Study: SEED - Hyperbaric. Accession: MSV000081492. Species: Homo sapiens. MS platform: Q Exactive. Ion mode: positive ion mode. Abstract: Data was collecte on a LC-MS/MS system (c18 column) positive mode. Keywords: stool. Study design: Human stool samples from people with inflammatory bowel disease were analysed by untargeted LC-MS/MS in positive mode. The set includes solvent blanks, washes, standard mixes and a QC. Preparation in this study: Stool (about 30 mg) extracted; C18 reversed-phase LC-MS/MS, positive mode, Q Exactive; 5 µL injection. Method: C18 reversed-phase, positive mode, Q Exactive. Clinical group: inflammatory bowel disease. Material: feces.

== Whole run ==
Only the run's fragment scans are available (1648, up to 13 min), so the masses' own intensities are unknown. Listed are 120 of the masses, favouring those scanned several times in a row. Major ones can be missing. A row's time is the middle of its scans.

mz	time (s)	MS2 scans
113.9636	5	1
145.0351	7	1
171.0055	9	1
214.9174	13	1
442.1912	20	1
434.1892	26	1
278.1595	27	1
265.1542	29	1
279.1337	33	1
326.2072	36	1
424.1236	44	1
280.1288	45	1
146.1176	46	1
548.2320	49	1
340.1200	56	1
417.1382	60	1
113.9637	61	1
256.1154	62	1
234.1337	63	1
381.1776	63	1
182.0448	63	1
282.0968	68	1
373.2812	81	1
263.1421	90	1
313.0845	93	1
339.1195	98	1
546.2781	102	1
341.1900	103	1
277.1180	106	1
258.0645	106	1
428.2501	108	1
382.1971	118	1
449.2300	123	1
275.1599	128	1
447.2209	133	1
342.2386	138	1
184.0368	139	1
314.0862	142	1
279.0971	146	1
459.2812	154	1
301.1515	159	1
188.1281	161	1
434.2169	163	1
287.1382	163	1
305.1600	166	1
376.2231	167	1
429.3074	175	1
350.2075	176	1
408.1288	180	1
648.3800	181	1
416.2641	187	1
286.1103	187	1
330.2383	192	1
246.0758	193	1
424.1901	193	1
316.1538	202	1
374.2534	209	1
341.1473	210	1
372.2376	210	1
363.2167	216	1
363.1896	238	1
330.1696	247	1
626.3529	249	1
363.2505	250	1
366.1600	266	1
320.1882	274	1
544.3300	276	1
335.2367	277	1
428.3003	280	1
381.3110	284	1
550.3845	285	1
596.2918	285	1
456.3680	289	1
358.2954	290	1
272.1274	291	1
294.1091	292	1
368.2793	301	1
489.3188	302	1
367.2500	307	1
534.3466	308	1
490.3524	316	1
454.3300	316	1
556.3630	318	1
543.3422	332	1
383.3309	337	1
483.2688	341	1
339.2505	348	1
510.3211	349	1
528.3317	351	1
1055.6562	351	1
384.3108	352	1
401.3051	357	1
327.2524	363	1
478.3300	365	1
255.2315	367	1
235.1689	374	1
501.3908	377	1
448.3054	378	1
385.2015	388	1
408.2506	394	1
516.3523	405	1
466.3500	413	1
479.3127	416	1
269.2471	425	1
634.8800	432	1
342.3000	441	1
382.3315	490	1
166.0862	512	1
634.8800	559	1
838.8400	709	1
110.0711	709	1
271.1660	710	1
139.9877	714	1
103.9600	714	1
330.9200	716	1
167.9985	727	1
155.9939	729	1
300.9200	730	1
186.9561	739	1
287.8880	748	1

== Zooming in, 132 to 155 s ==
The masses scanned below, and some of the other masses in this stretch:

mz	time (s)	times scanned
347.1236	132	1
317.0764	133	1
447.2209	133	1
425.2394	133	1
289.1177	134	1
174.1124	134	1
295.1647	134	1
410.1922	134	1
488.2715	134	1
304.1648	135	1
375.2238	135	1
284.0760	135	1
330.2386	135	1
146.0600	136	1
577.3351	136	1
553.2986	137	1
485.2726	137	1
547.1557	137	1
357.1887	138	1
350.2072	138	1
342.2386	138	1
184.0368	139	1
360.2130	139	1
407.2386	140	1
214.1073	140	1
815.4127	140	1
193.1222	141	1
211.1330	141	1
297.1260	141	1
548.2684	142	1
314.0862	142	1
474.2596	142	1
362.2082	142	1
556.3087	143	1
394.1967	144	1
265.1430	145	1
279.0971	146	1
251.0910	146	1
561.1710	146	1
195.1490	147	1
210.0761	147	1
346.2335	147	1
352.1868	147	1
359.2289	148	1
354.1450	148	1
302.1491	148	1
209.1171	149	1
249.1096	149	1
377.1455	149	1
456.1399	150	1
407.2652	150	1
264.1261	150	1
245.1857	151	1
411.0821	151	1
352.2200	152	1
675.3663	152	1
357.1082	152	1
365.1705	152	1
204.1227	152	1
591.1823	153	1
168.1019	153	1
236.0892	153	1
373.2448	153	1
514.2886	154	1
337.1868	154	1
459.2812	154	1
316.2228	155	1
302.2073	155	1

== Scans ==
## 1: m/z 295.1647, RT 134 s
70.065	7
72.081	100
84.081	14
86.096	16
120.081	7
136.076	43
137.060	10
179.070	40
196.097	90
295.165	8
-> [M+H]+ of C15H22N2O4; a weak lead is COC(=O)C(Cc1ccc(O)cc1)NC(=O)C(N)C(C)C or something close to it. Confidence 0.54. Class: Carboxylic acids and derivatives.
Fragment ions:
  295.165 = C15H23N2O4+ (precursor)
  196.097 = C10H14NO3+
  179.070 = C10H11O3+
  137.060 = C8H9O2+
  136.076 = C8H10NO+
  120.081 = C8H10N+
  86.096 = C5H12N+
  84.081 = C5H10N+
  72.081 = C4H10N+
  70.065 = C4H8N+

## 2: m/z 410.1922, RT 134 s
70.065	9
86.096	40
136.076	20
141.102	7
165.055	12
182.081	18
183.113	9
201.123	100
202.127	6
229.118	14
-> [M+H]+ of C19H27N3O7; a weak lead is Asp-Ile-Tyr, CCC(C)C(NC(=O)C(N)CC(=O)O)C(=O)NC(Cc1ccc(O)cc1)C(=O)O or something close to it. Confidence 0.52. Class: Polypeptides.
Fragment ions:
  229.118 = C10H17N2O4+
  201.123 = C9H17N2O3+
  183.113 = C9H15N2O2+
  182.081 = C9H12NO3+
  165.055 = C9H9O3+
  141.102 = C7H13N2O+
  136.076 = C8H10NO+
  86.096 = C5H12N+
  70.065 = C4H8N+
Candidates for C19H27N3O7 [M+H]+, with the chance of each:
  Asp-Ile-Tyr, CCC(C)C(NC(=O)C(N)CC(=O)O)C(=O)NC(Cc1ccc(O)cc1)C(=O)O, p=0.32
  Asp-Leu-Tyr, CC(C)CC(NC(=O)C(N)CC(=O)O)C(=O)NC(Cc1ccc(O)cc1)C(=O)O, p=0.08
  none of these, p=0.60

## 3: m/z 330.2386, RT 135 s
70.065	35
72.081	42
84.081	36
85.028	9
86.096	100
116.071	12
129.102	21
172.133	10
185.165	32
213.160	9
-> Likely formula C16H31N3O4 ([M+H]+, ion C16H32N3O4+). Confidence 0.95.
Fragment ions:
  213.160 = C11H21N2O2+
  185.165 = C10H21N2O+
  172.133 = C9H18NO2+
  129.102 = C6H13N2O+
  116.071 = C5H10NO2+
  86.096 = C5H12N+
  85.028 = C4H5O2+
  84.081 = C5H10N+
  72.081 = C4H10N+
  70.065 = C4H8N+
Candidates for C16H31N3O4 [M+H]+, with the chance of each:
  Leu-Val-Val, CC(C)CC(N)C(=O)NC(C(=O)NC(C(=O)O)C(C)C)C(C)C, p=0.11
  Ile-Val-Val, CCC(C)C(N)C(=O)NC(C(=O)NC(C(=O)O)C(C)C)C(C)C, p=0.05
  Val-Ile-Val, CCC(C)C(NC(=O)C(N)C(C)C)C(=O)NC(C(=O)O)C(C)C, p=0.05
  Val-Leu-Val, CC(C)CC(NC(=O)C(N)C(C)C)C(=O)NC(C(=O)O)C(C)C, p=0.03
  none of these, p=0.76

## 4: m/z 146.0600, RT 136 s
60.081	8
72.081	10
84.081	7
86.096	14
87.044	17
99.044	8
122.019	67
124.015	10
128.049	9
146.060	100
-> Composition C9H8NO+; not identified further.

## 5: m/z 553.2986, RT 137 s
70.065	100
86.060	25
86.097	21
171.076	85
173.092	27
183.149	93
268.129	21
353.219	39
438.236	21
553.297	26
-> Likely formula C25H40N6O8 ([M+H]+, ion C25H41N6O8+). Confidence 0.89.
Fragment ions:
  553.297 = C25H41N6O8+ (precursor)
  353.219 = C17H29N4O4+
  268.129 = C12H18N3O4+
  183.149 = C10H19N2O+
  173.092 = C7H13N2O3+
  171.076 = C7H11N2O3+
  86.097 = C5H12N+
  86.060 = C4H8NO+
  70.065 = C4H8N+

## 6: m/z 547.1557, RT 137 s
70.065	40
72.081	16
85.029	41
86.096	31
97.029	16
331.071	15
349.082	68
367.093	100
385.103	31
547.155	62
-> Best ion formula, uncertain: C25H27N2O12+. Confidence 0.70.
Fragment ions:
  547.155 = C25H27N2O12+ (precursor)
  385.103 = C19H17N2O7+
  367.093 = C19H15N2O6+
  349.082 = C19H13N2O5+
  97.029 = C5H5O2+
  86.096 = C5H12N+
  85.029 = C4H5O2+
  72.081 = C4H10N+
  70.065 = C4H8N+

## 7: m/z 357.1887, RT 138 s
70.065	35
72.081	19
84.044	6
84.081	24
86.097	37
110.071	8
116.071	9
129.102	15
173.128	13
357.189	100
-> By mass alone: 173.128 C8H17N2O2+, 129.102 C6H13N2O+, 116.071 C5H10NO2+, 110.071 C5H8N3+, 86.097 C5H12N+, 84.081 C5H10N+, 84.044 C4H6NO+, 72.081 C4H10N+, 70.065 C4H8N+. Formula candidates: C14H25N6O5+ 0.46.

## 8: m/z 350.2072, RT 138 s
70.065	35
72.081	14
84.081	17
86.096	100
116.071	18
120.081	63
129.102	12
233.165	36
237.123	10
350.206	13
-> [M+H]+ of C18H27N3O4; a weak lead is Phe-Ile-Ala, CCC(C)C(NC(=O)C(N)Cc1ccccc1)C(=O)NC(C)C(=O)O or something close to it. Confidence 0.51. Class: Polypeptides.
Fragment ions:
  350.206 = C18H28N3O4+ (precursor)
  237.123 = C12H17N2O3+
  233.165 = C14H21N2O+
  129.102 = C6H13N2O+
  120.081 = C8H10N+
  116.071 = C5H10NO2+
  86.096 = C5H12N+
  84.081 = C5H10N+
  72.081 = C4H10N+
  70.065 = C4H8N+
Candidates for C18H27N3O4 [M+H]+, with the chance of each:
  Phe-Ile-Ala, CCC(C)C(NC(=O)C(N)Cc1ccccc1)C(=O)NC(C)C(=O)O, p=0.05
  Leu-Phe-Ala, CC(C)CC(N)C(=O)NC(Cc1ccccc1)C(=O)NC(C)C(=O)O, p=0.05
  Ile-Phe-Ala, CCC(C)C(N)C(=O)NC(Cc1ccccc1)C(=O)NC(C)C(=O)O, p=0.04
  Phe-Ala-Ile, CCC(C)C(NC(=O)C(C)NC(=O)C(N)Cc1ccccc1)C(=O)O, p=0.03
  none of these, p=0.83

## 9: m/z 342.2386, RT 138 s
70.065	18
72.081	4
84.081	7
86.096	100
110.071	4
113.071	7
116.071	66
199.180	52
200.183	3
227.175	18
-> [M+H]+ of C17H31N3O4; a weak lead is Ile-Ile-Pro, CCC(C)C(N)C(=O)NC(C(=O)N1CCCC1C(=O)O)C(C)CC or something close to it. Confidence 0.52. Class: Carboxylic acids and derivatives.
Fragment ions:
  227.175 = C12H23N2O2+
  199.180 = C11H23N2O+
  116.071 = C5H10NO2+
  113.071 = C5H9N2O+
  86.096 = C5H12N+
  84.081 = C5H10N+
  72.081 = C4H10N+
  70.065 = C4H8N+
Candidates for C17H31N3O4 [M+H]+, with the chance of each:
  Ile-Ile-Pro, CCC(C)C(N)C(=O)NC(C(=O)N1CCCC1C(=O)O)C(C)CC, p=0.25
  Ile-Leu-Pro, CCC(C)C(N)C(=O)NC(CC(C)C)C(=O)N1CCCC1C(=O)O, p=0.08
  Leu-Ile-Pro, CCC(C)C(NC(=O)C(N)CC(C)C)C(=O)N1CCCC1C(=O)O, p=0.05
  Leu-Leu-Pro, CC(C)CC(N)C(=O)NC(CC(C)C)C(=O)N1CCCC1C(=O)O, p=0.05
  none of these, p=0.57

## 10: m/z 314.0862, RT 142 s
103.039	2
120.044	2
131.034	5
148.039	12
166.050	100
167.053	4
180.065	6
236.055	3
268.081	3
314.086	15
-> [M+H]+ of C13H15NO8; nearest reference CC(O)(CC(Nc1cc(C(=O)O)ccc1O)C(=O)O)C(=O)O, or a close isomer.
Fragment ions:
  314.086 = C13H16NO8+ (precursor)
  268.081 = C12H14NO6+
  180.065 = C9H10NO3+
  166.050 = C8H8NO3+
  148.039 = C8H6NO2+
  120.044 = C7H6NO+

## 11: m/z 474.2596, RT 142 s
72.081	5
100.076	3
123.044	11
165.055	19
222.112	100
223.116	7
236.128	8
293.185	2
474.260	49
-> [M+H]+ of C25H35N3O6, probably Di-dihydrocaffeoyl spermidine, O=C(CCc1ccc(O)c(O)c1)NCCCCNCCCNC(=O)CCc1ccc(O)c(O)c1. Confidence 0.82. Class: Phenols.
Fragment ions:
  474.260 = C25H36N3O6+ (precursor)
  236.128 = C13H18NO3+ (piece *CCCCNC(=O)CCc1ccc(O)c(O)c1)
  222.112 = C12H16NO3+ (piece *CCCNC(=O)CCc1ccc(O)c(O)c1)
  165.055 = C9H9O3+ (piece *C(=O)CCc1ccc(O)c(O)c1)
  123.044 = C7H7O2+ (piece *Cc1ccc(O)c(O)c1)
  72.081 = C4H10N+
Candidates for C25H35N3O6 [M+H]+, with the chance of each:
  Di-dihydrocaffeoyl spermidine, O=C(CCc1ccc(O)c(O)c1)NCCCCNCCCNC(=O)CCc1ccc(O)c(O)c1, p=0.82
  NCCCCN(CCCNC(=O)CCc1ccc(O)c(O)c1)C(=O)CCc1ccc(O)c(O)c1, p=0.06
  NCCCNCCCCN(C(=O)CCc1ccc(O)c(O)c1)C(=O)CCc1ccc(O)c(O)c1, p=0.03
  NCCCN(CCCCNC(=O)CCc1ccc(O)c(O)c1)C(=O)CCc1ccc(O)c(O)c1, p=0.03
  none of these, p=0.06

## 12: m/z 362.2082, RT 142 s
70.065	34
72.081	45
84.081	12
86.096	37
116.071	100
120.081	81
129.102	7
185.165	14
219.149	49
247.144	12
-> Likely formula C19H27N3O4 ([M+H]+, ion C19H28N3O4+). Confidence 0.89. Class: Carboxylic acids and derivatives.
Fragment ions:
  247.144 = C14H19N2O2+
  219.149 = C13H19N2O+
  185.165 = C10H21N2O+
  129.102 = C6H13N2O+
  120.081 = C8H10N+
  116.071 = C5H10NO2+
  86.096 = C5H12N+
  84.081 = C5H10N+
  72.081 = C4H10N+
  70.065 = C4H8N+
Candidates for C19H27N3O4 [M+H]+, with the chance of each:
  Val-Phe-Pro, CC(C)C(N)C(=O)NC(Cc1ccccc1)C(=O)N1CCCC1C(=O)O, p=0.43
  none of these, p=0.57

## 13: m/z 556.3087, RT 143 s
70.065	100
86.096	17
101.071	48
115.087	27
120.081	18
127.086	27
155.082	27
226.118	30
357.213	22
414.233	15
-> Likely formula C24H41N7O8 ([M+H]+, ion C24H42N7O8+). Confidence 0.91. Class: Polypeptides. This scan alone may not settle the call.
Fragment ions:
  357.213 = C16H29N4O5+
  226.118 = C10H16N3O3+
  155.082 = C7H11N2O2+
  127.086 = C6H11N2O+
  120.081 = C8H10N+
  115.087 = C5H11N2O+
  101.071 = C4H9N2O+
  86.096 = C5H12N+
  70.065 = C4H8N+

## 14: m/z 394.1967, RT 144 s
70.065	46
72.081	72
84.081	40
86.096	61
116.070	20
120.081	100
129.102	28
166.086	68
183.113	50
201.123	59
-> Likely formula C19H27N3O6 ([M+H]+, ion C19H28N3O6+). Confidence 0.97.
Fragment ions:
  201.123 = C9H17N2O3+
  183.113 = C9H15N2O2+
  166.086 = C9H12NO2+
  129.102 = C6H13N2O+
  120.081 = C8H10N+
  116.070 = C5H10NO2+
  86.096 = C5H12N+
  84.081 = C5H10N+
  72.081 = C4H10N+
  70.065 = C4H8N+
Candidates for C19H27N3O6 [M+H]+, with the chance of each:
  Val-Glu-Phe, CC(C)C(N)C(=O)NC(CCC(=O)O)C(=O)NC(Cc1ccccc1)C(=O)O, p=0.47
  Glu-Val-Phe, CC(C)C(NC(=O)C(N)CCC(=O)O)C(=O)NC(Cc1ccccc1)C(=O)O, p=0.18
  none of these, p=0.35

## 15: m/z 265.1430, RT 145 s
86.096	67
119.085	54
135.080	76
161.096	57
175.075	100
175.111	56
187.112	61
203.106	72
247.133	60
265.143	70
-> Precursor loses H2O to 247.133, C6H10O4 to 119.085. By mass alone: 135.080 C9H11O+, 119.085 C9H11+, 86.096 C5H12N+.

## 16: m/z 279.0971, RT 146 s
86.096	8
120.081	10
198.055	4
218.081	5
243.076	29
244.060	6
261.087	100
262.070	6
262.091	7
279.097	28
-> Composition C13H15N2O5+; not identified further. Confidence 0.99.
Fragment ions:
  279.097 = C13H15N2O5+ (precursor)
  261.087 = C13H13N2O4+
  244.060 = C13H10NO4+
  243.076 = C13H11N2O3+
  218.081 = C12H12NO3+
  198.055 = C12H8NO2+
  120.081 = C8H10N+

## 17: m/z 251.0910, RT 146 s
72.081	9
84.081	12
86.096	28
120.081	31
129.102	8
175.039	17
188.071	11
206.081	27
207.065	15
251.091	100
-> By mass alone: 129.102 C6H13N2O+, 120.081 C8H10N+, 86.096 C5H12N+, 84.081 C5H10N+, 72.081 C4H10N+.

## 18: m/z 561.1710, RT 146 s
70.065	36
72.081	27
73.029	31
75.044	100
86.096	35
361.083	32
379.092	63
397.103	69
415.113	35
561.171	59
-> Precursor loses C6H10O4 to 415.113. Formula candidates: C26H29N2O12+ 0.56. The first would be C26H28N2O12 as [M+H]+. Under C26H29N2O12+: assigned ions: 415.113 C20H19N2O8+, 397.103 C20H17N2O7+, 379.092 C20H15N2O6+, 86.096 C5H12N+, 75.044 C3H7O2+, 73.029 C3H5O2+, 72.081 C4H10N+, 70.065 C4H8N+.

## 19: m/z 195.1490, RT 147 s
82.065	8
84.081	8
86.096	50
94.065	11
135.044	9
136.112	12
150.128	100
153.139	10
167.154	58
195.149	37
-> Composition C11H19N2O+; not identified further. Confidence 0.97.
Fragment ions:
  195.149 = C11H19N2O+ (precursor)
  167.154 = C10H19N2+
  153.139 = C9H17N2+
  150.128 = C10H16N+
  136.112 = C9H14N+
  94.065 = C6H8N+
  86.096 = C5H12N+
  84.081 = C5H10N+
  82.065 = C5H8N+

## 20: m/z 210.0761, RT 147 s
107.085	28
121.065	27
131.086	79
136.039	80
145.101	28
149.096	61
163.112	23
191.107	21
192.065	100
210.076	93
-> Composition C10H12NO4+; not identified further. This ion alone may not settle the call. Confidence 0.90.
Fragment ions:
  210.076 = C10H12NO4+ (precursor)
  192.065 = C10H10NO3+
  136.039 = C7H6NO2+
  121.065 = C8H9O+
  107.085 = C8H11+

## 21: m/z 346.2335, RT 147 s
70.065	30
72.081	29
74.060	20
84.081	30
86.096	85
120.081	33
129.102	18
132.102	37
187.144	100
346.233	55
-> Likely formula C16H31N3O5 ([M+H]+, ion C16H32N3O5+). Confidence 0.99.
Fragment ions:
  346.233 = C16H32N3O5+ (precursor)
  187.144 = C9H19N2O2+
  132.102 = C6H14NO2+
  129.102 = C6H13N2O+
  120.081 = C8H10N+
  86.096 = C5H12N+
  84.081 = C5H10N+
  74.060 = C3H8NO+
  72.081 = C4H10N+
  70.065 = C4H8N+
Candidates for C16H31N3O5 [M+H]+, with the chance of each:
  Thr-Ile-Ile, CCC(C)C(NC(=O)C(NC(=O)C(N)C(C)O)C(C)CC)C(=O)O, p=0.07
  Ile-Thr-Ile, CCC(C)C(N)C(=O)NC(C(=O)NC(C(=O)O)C(C)CC)C(C)O, p=0.05
  Thr-Leu-Ile, CCC(C)C(NC(=O)C(CC(C)C)NC(=O)C(N)C(C)O)C(=O)O, p=0.04
  Thr-Ile-Leu, CCC(C)C(NC(=O)C(N)C(C)O)C(=O)NC(CC(C)C)C(=O)O, p=0.03
  none of these, p=0.81

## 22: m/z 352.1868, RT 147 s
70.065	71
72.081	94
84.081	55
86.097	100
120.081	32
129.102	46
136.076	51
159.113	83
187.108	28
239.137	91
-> [M+H]+ of C17H25N3O5; a weak lead is Val-Ser-Phe, CC(C)C(N)C(=O)NC(CO)C(=O)NC(Cc1ccccc1)C(=O)O or something close to it. Confidence 0.67. Class: Polypeptides.
Fragment ions:
  187.108 = C8H15N2O3+
  159.113 = C7H15N2O2+
  136.076 = C8H10NO+
  129.102 = C6H13N2O+
  120.081 = C8H10N+
  86.097 = C5H12N+
  84.081 = C5H10N+
  72.081 = C4H10N+
  70.065 = C4H8N+

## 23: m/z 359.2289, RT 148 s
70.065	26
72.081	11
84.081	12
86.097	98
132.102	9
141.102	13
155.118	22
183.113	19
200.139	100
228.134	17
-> [M+H]+ of C16H30N4O5; a weak lead is Asn-Leu-Ile, CCC(C)C(NC(=O)C(CC(C)C)NC(=O)C(N)CC(N)=O)C(=O)O or something close to it. Confidence 0.52. Class: Polypeptides.
Fragment ions:
  228.134 = C10H18N3O3+
  200.139 = C9H18N3O2+
  183.113 = C9H15N2O2+
  155.118 = C8H15N2O+
  141.102 = C7H13N2O+
  132.102 = C6H14NO2+
  86.097 = C5H12N+
  84.081 = C5H10N+
  72.081 = C4H10N+
  70.065 = C4H8N+

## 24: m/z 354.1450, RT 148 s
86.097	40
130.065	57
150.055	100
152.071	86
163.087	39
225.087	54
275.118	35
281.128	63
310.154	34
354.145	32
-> Likely formula C19H19N3O4 ([M+H]+, ion C19H20N3O4+). Confidence 0.85.
Fragment ions:
  354.145 = C19H20N3O4+ (precursor)
  310.154 = C18H20N3O2+
  281.128 = C17H17N2O2+
  275.118 = C18H15N2O+
  225.087 = C10H13N2O4+
  163.087 = C9H11N2O+
  152.071 = C8H10NO2+
  150.055 = C8H8NO2+
  130.065 = C9H8N+
  86.097 = C5H12N+
Candidates for C19H19N3O4 [M+H]+, with the chance of each:
  Cc1ncc(CO)c(C2NC(C(=O)O)Cc3c2[nH]c2ccccc32)c1O, p=0.46
  Cc1ncc(CO)c(C=NC(Cc2c[nH]c3ccccc23)C(=O)O)c1O, p=0.09
  O=C(O)C1=CC(=CC=NC(Cc2c[nH]c3ccccc23)C(=O)O)CCN1, p=0.03
  none of these, p=0.42

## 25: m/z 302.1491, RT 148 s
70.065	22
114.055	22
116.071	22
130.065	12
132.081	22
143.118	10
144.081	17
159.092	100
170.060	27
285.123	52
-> [M+H]+ of C16H19N3O3. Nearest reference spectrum trp-pro, NC(Cc1c[nH]c2ccccc12)C(=O)N1CCCC1C(=O)O; the fit is partial, so an isomer is as likely.
Fragment ions:
  285.123 = C16H17N2O3+
  170.060 = C11H8NO+
  159.092 = C10H11N2+
  144.081 = C10H10N+
  132.081 = C9H10N+

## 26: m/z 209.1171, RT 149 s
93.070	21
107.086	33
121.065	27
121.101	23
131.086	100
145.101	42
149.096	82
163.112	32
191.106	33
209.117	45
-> Precursor loses H2O to 191.106, CH2O2 to 163.112, C2H4O2 to 149.096, CH2O2 + H2O to 145.101. By mass alone: 163.112 C11H15O+, 149.096 C10H13O+, 145.101 C11H13+, 131.086 C10H11+, 121.101 C9H13+, 121.065 C8H9O+, 107.086 C8H11+, 93.070 C7H9+.

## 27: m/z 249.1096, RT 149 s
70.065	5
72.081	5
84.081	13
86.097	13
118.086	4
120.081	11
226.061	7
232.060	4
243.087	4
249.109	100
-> By mass alone: 120.081 C8H10N+, 118.086 C5H12NO2+, 86.097 C5H12N+, 84.081 C5H10N+, 72.081 C4H10N+, 70.065 C4H8N+.

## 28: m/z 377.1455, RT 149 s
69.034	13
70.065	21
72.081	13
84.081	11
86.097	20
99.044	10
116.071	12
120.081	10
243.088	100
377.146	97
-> Level 3: C17H20N4O6 | [M+H]+ | Riboflavin or isomer | C(O)(CO)C(O)C(O)Cn1c2nc(=O)nc(O)c-2nc2cc(C)c(C)cc21.
Fragment ions:
  377.146 = C17H21N4O6+ (precursor)
  243.088 = C12H11N4O2+
  99.044 = C5H7O2+
  69.034 = C4H5O+

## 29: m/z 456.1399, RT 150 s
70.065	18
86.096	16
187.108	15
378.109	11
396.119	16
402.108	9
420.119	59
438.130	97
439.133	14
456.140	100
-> Best ion formula, uncertain: C22H22N3O8+. Confidence 0.53.
Fragment ions:
  456.140 = C22H22N3O8+ (precursor)
  438.130 = C22H20N3O7+
  420.119 = C22H18N3O6+
  402.108 = C22H16N3O5+
  396.119 = C20H18N3O6+
  378.109 = C20H16N3O5+
  187.108 = C8H15N2O3+
  86.096 = C5H12N+
  70.065 = C4H8N+

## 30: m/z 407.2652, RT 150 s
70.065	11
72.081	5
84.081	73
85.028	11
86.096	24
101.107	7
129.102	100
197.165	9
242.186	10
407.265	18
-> Likely formula C21H34N4O4 ([M+H]+, ion C21H35N4O4+). Confidence 0.99. Class: Polypeptides.
Fragment ions:
  407.265 = C21H35N4O4+ (precursor)
  242.186 = C12H24N3O2+
  197.165 = C11H21N2O+
  129.102 = C6H13N2O+
  101.107 = C5H13N2+
  86.096 = C5H12N+
  85.028 = C4H5O2+
  84.081 = C5H10N+
  72.081 = C4H10N+
  70.065 = C4H8N+
Candidates for C21H34N4O4 [M+H]+, with the chance of each:
  Lys-Leu-Phe, CC(C)CC(NC(=O)C(N)CCCCN)C(=O)NC(Cc1ccccc1)C(=O)O, p=0.17
  Lys-Ile-Phe, CCC(C)C(NC(=O)C(N)CCCCN)C(=O)NC(Cc1ccccc1)C(=O)O, p=0.12
  Leu-Lys-Phe, CC(C)CC(N)C(=O)NC(CCCCN)C(=O)NC(Cc1ccccc1)C(=O)O, p=0.05
  none of these, p=0.66

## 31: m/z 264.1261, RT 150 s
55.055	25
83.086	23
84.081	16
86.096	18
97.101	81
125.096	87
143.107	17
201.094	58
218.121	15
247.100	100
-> Likely formula C11H21NO4S ([M+H]+, ion C11H22NO4S+). Confidence 0.98.
Fragment ions:
  247.100 = C11H19O4S+
  218.121 = C10H20NO2S+
  201.094 = C10H17O2S+
  143.107 = C8H15O2+
  125.096 = C8H13O+
  97.101 = C7H13+
  86.096 = C5H12N+
  84.081 = C5H10N+
  83.086 = C6H11+
  55.055 = C4H7+
Candidates for C11H21NO4S [M+H]+, with the chance of each:
  8-(2-amino-2-carboxyethyl)sulfanyloctanoic acid, NC(CSCCCCCCCC(=O)O)C(=O)O, p=0.28
  CCCCCC(CC(=O)O)SCC(N)C(=O)O (in silico), p=0.05
  none of these, p=0.67

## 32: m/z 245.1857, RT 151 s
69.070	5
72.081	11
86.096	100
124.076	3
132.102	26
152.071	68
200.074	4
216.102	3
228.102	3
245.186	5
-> Likely formula C12H24N2O3 ([M+H]+, ion C12H25N2O3+). Confidence 0.94. Class: Carboxylic acids and derivatives.
Fragment ions:
  245.186 = C12H25N2O3+ (precursor)
  132.102 = C6H14NO2+
  86.096 = C5H12N+
  72.081 = C4H10N+
  69.070 = C5H9+
Candidates for C12H24N2O3 [M+H]+, with the chance of each:
  H-Leu-Ile-OH, CCC(C)C(NC(=O)C(N)CC(C)C)C(=O)O, p=0.11
  Leucylleucine, CC(C)CC(N)C(=O)NC(CC(C)C)C(=O)O, p=0.04
  none of these, p=0.85

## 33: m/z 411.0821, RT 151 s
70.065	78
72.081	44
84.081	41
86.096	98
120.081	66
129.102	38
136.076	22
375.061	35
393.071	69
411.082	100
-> Precursor loses H2O to 393.071, 2 H2O to 375.061. Formula candidates: C20H15N2O8+ 0.88. The first would be C20H14N2O8 as [M+H]+. Under C20H15N2O8+: peaks explained: 393.071 C20H13N2O7+, 375.061 C20H11N2O6+.

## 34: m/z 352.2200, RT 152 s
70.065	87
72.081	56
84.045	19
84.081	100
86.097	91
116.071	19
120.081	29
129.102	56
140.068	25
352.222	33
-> Likely formula C16H31N3O4 ([M+Na]+, ion C16H31N3NaO4+). Confidence 0.71.
Fragment ions:
  352.222 = C16H31N3NaO4+ (precursor)
  140.068 = C5H11NNaO2+
  129.102 = C6H13N2O+
  120.081 = C8H10N+
  116.071 = C5H10NO2+
  86.097 = C5H12N+
  84.081 = C5H10N+
  84.045 = C4H6NO+
  72.081 = C4H10N+
  70.065 = C4H8N+
Candidates for C16H31N3O4 [M+Na]+, with the chance of each:
  Val-Val-Ile, CCC(C)C(NC(=O)C(NC(=O)C(N)C(C)C)C(C)C)C(=O)O, p=0.10
  Val-Val-Leu, CC(C)CC(NC(=O)C(NC(=O)C(N)C(C)C)C(C)C)C(=O)O, p=0.03
  none of these, p=0.87

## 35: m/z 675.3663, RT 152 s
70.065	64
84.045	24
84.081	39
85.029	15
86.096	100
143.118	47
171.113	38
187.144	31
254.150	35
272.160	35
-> By mass alone: 171.113 C8H15N2O2+, 86.096 C5H12N+, 85.029 C4H5O2+, 84.081 C5H10N+, 84.045 C4H6NO+, 70.065 C4H8N+.

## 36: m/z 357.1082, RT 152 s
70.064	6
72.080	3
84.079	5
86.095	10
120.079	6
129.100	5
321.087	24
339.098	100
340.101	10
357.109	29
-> Precursor loses H2O to 339.098, 2 H2O to 321.087.

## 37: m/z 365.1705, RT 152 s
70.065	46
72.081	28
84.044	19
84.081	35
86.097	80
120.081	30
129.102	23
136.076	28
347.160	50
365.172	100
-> Best ion formula, uncertain: C18H25N2O6+. This spectrum alone may not be enough to confirm it. Confidence 0.67.
Fragment ions:
  365.172 = C18H25N2O6+ (precursor)
  347.160 = C18H23N2O5+
  136.076 = C8H10NO+
  129.102 = C6H13N2O+
  120.081 = C8H10N+
  86.097 = C5H12N+
  84.081 = C5H10N+
  84.044 = C4H6NO+
  72.081 = C4H10N+
  70.065 = C4H8N+

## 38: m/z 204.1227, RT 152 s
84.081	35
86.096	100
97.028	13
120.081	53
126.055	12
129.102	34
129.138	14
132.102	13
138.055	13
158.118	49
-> Composition C9H18NO4+; not identified further. Confidence 1.00. Class: Carboxylic acids and derivatives.
Fragment ions:
  158.118 = C8H16NO2+
  138.055 = C7H8NO2+
  132.102 = C6H14NO2+
  126.055 = C6H8NO2+
  120.081 = C8H10N+
  97.028 = C5H5O2+
  86.096 = C5H12N+
  84.081 = C5H10N+

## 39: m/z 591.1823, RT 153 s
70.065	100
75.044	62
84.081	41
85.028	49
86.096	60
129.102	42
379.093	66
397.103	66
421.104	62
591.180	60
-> By mass alone: 129.102 C6H13N2O+, 86.096 C5H12N+, 85.028 C4H5O2+, 84.081 C5H10N+, 75.044 C3H7O2+, 70.065 C4H8N+. Formula candidates: C28H27N6O9+ 0.19.

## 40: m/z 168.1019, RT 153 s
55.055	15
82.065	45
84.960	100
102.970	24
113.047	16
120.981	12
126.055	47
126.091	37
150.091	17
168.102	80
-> Composition C9H14NO2+; not identified further. Confidence 0.99.
Fragment ions:
  168.102 = C9H14NO2+ (precursor)
  150.091 = C9H12NO+
  126.091 = C7H12NO+
  126.055 = C6H8NO2+
  82.065 = C5H8N+
  55.055 = C4H7+

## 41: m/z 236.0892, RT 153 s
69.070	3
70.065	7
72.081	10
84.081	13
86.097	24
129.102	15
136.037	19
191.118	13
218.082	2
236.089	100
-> Likely formula C10H15NO4 ([M+Na]+, ion C10H15NNaO4+). Confidence 0.90. Class: Carboxylic acids and derivatives. This ion alone may not settle the call.
Fragment ions:
  236.089 = C10H15NNaO4+ (precursor)
  136.037 = C5H7NNaO2+
  86.097 = C5H12N+
  84.081 = C5H10N+
  72.081 = C4H10N+
  70.065 = C4H8N+
  69.070 = C5H9+

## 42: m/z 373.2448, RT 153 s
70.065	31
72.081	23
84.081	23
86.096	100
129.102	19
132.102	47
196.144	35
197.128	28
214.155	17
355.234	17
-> [M+H]+ of C17H32N4O5; a weak lead is Gln-Leu-Ile, CCC(C)C(NC(=O)C(CC(C)C)NC(=O)C(N)CCC(N)=O)C(=O)O or something close to it. Confidence 0.51.
Fragment ions:
  355.234 = C17H31N4O4+
  214.155 = C10H20N3O2+
  197.128 = C10H17N2O2+
  196.144 = C10H18N3O+
  132.102 = C6H14NO2+
  129.102 = C6H13N2O+
  86.096 = C5H12N+
  84.081 = C5H10N+
  72.081 = C4H10N+
  70.065 = C4H8N+

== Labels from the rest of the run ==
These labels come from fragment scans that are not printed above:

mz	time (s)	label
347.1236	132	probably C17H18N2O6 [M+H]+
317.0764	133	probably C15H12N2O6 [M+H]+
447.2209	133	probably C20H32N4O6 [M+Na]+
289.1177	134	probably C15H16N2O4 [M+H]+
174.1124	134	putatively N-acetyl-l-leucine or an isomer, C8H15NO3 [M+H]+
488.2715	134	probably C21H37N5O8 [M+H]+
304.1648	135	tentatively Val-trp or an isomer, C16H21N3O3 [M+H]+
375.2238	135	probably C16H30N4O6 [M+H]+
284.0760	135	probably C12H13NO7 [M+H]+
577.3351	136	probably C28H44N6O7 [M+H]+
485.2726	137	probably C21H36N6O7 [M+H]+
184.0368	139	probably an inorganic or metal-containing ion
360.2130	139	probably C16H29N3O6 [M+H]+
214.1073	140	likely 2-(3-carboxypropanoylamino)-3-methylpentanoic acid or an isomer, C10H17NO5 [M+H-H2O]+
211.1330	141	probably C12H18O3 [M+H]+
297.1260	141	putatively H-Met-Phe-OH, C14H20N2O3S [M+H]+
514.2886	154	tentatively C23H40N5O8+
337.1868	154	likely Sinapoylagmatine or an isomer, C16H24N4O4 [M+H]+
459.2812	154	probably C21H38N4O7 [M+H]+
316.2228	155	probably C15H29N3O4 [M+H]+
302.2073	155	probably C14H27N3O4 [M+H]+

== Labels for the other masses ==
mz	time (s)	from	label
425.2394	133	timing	probably [M+H]+ of the molecule that gives 447.2209 (C20H32N4O6)
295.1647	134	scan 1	tentatively COC(=O)C(Cc1ccc(O)cc1)NC(=O)C(N)C(C)C or an isomer, C15H22N2O4 [M+H]+
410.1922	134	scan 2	tentatively Asp-Ile-Tyr or an isomer, C19H27N3O7 [M+H]+
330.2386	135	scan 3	probably C16H31N3O4 [M+H]+
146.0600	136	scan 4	probably C9H8NO+
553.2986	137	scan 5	probably C25H40N6O8 [M+H]+
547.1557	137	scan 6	tentatively C25H27N2O12+
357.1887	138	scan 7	not assigned
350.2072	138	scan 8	tentatively Phe-Ile-Ala or an isomer, C18H27N3O4 [M+H]+
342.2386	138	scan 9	tentatively Ile-Ile-Pro or an isomer, C17H31N3O4 [M+H]+
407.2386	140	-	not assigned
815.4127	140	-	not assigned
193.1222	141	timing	probably [M+H-H2O]+ of the molecule that gives 211.1330 (C12H18O3)
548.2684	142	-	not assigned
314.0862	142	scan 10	tentatively CC(O)(CC(Nc1cc(C(=O)O)ccc1O)C(=O)O)C(=O)O or an isomer, C13H15NO8 [M+H]+
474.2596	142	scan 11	likely Di-dihydrocaffeoyl spermidine, C25H35N3O6 [M+H]+
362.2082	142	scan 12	probably C19H27N3O4 [M+H]+
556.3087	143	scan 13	probably C24H41N7O8 [M+H]+
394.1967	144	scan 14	probably C19H27N3O6 [M+H]+
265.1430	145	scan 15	not assigned
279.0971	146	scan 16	C13H15N2O5+
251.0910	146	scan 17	not assigned
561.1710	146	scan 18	not assigned
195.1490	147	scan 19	C11H19N2O+
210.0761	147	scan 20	probably C10H12NO4+
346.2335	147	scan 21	probably C16H31N3O5 [M+H]+
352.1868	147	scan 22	tentatively Val-Ser-Phe or an isomer, C17H25N3O5 [M+H]+
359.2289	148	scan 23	tentatively Asn-Leu-Ile or an isomer, C16H30N4O5 [M+H]+
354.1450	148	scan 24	probably C19H19N3O4 [M+H]+
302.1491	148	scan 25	tentatively trp-pro or an isomer, C16H19N3O3 [M+H]+
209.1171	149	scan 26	not assigned
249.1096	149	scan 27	not assigned
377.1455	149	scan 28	tentatively Riboflavin or an isomer, C17H20N4O6 [M+H]+
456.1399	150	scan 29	tentatively C22H22N3O8+
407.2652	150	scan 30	probably C21H34N4O4 [M+H]+
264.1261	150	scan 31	probably C11H21NO4S [M+H]+
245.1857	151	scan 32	probably C12H24N2O3 [M+H]+
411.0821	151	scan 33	not assigned
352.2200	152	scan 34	probably C16H31N3O4 [M+Na]+
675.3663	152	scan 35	not assigned
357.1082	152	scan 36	not assigned
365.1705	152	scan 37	tentatively C18H25N2O6+
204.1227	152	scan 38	C9H18NO4+
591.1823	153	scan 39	not assigned
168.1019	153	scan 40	C9H14NO2+
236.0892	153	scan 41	probably C10H15NO4 [M+Na]+
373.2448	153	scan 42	tentatively Gln-Leu-Ile or an isomer, C17H32N4O5 [M+H]+

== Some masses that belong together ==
- At 133 s, 2 masses probably come from one molecule, C20H32N4O6: 447.2209 [M+Na]+ and 425.2394 [M+H]+.
- At 141 s, 2 masses probably come from one molecule, C12H18O3: 211.1330 [M+H]+ and 193.1222 [M+H-H2O]+.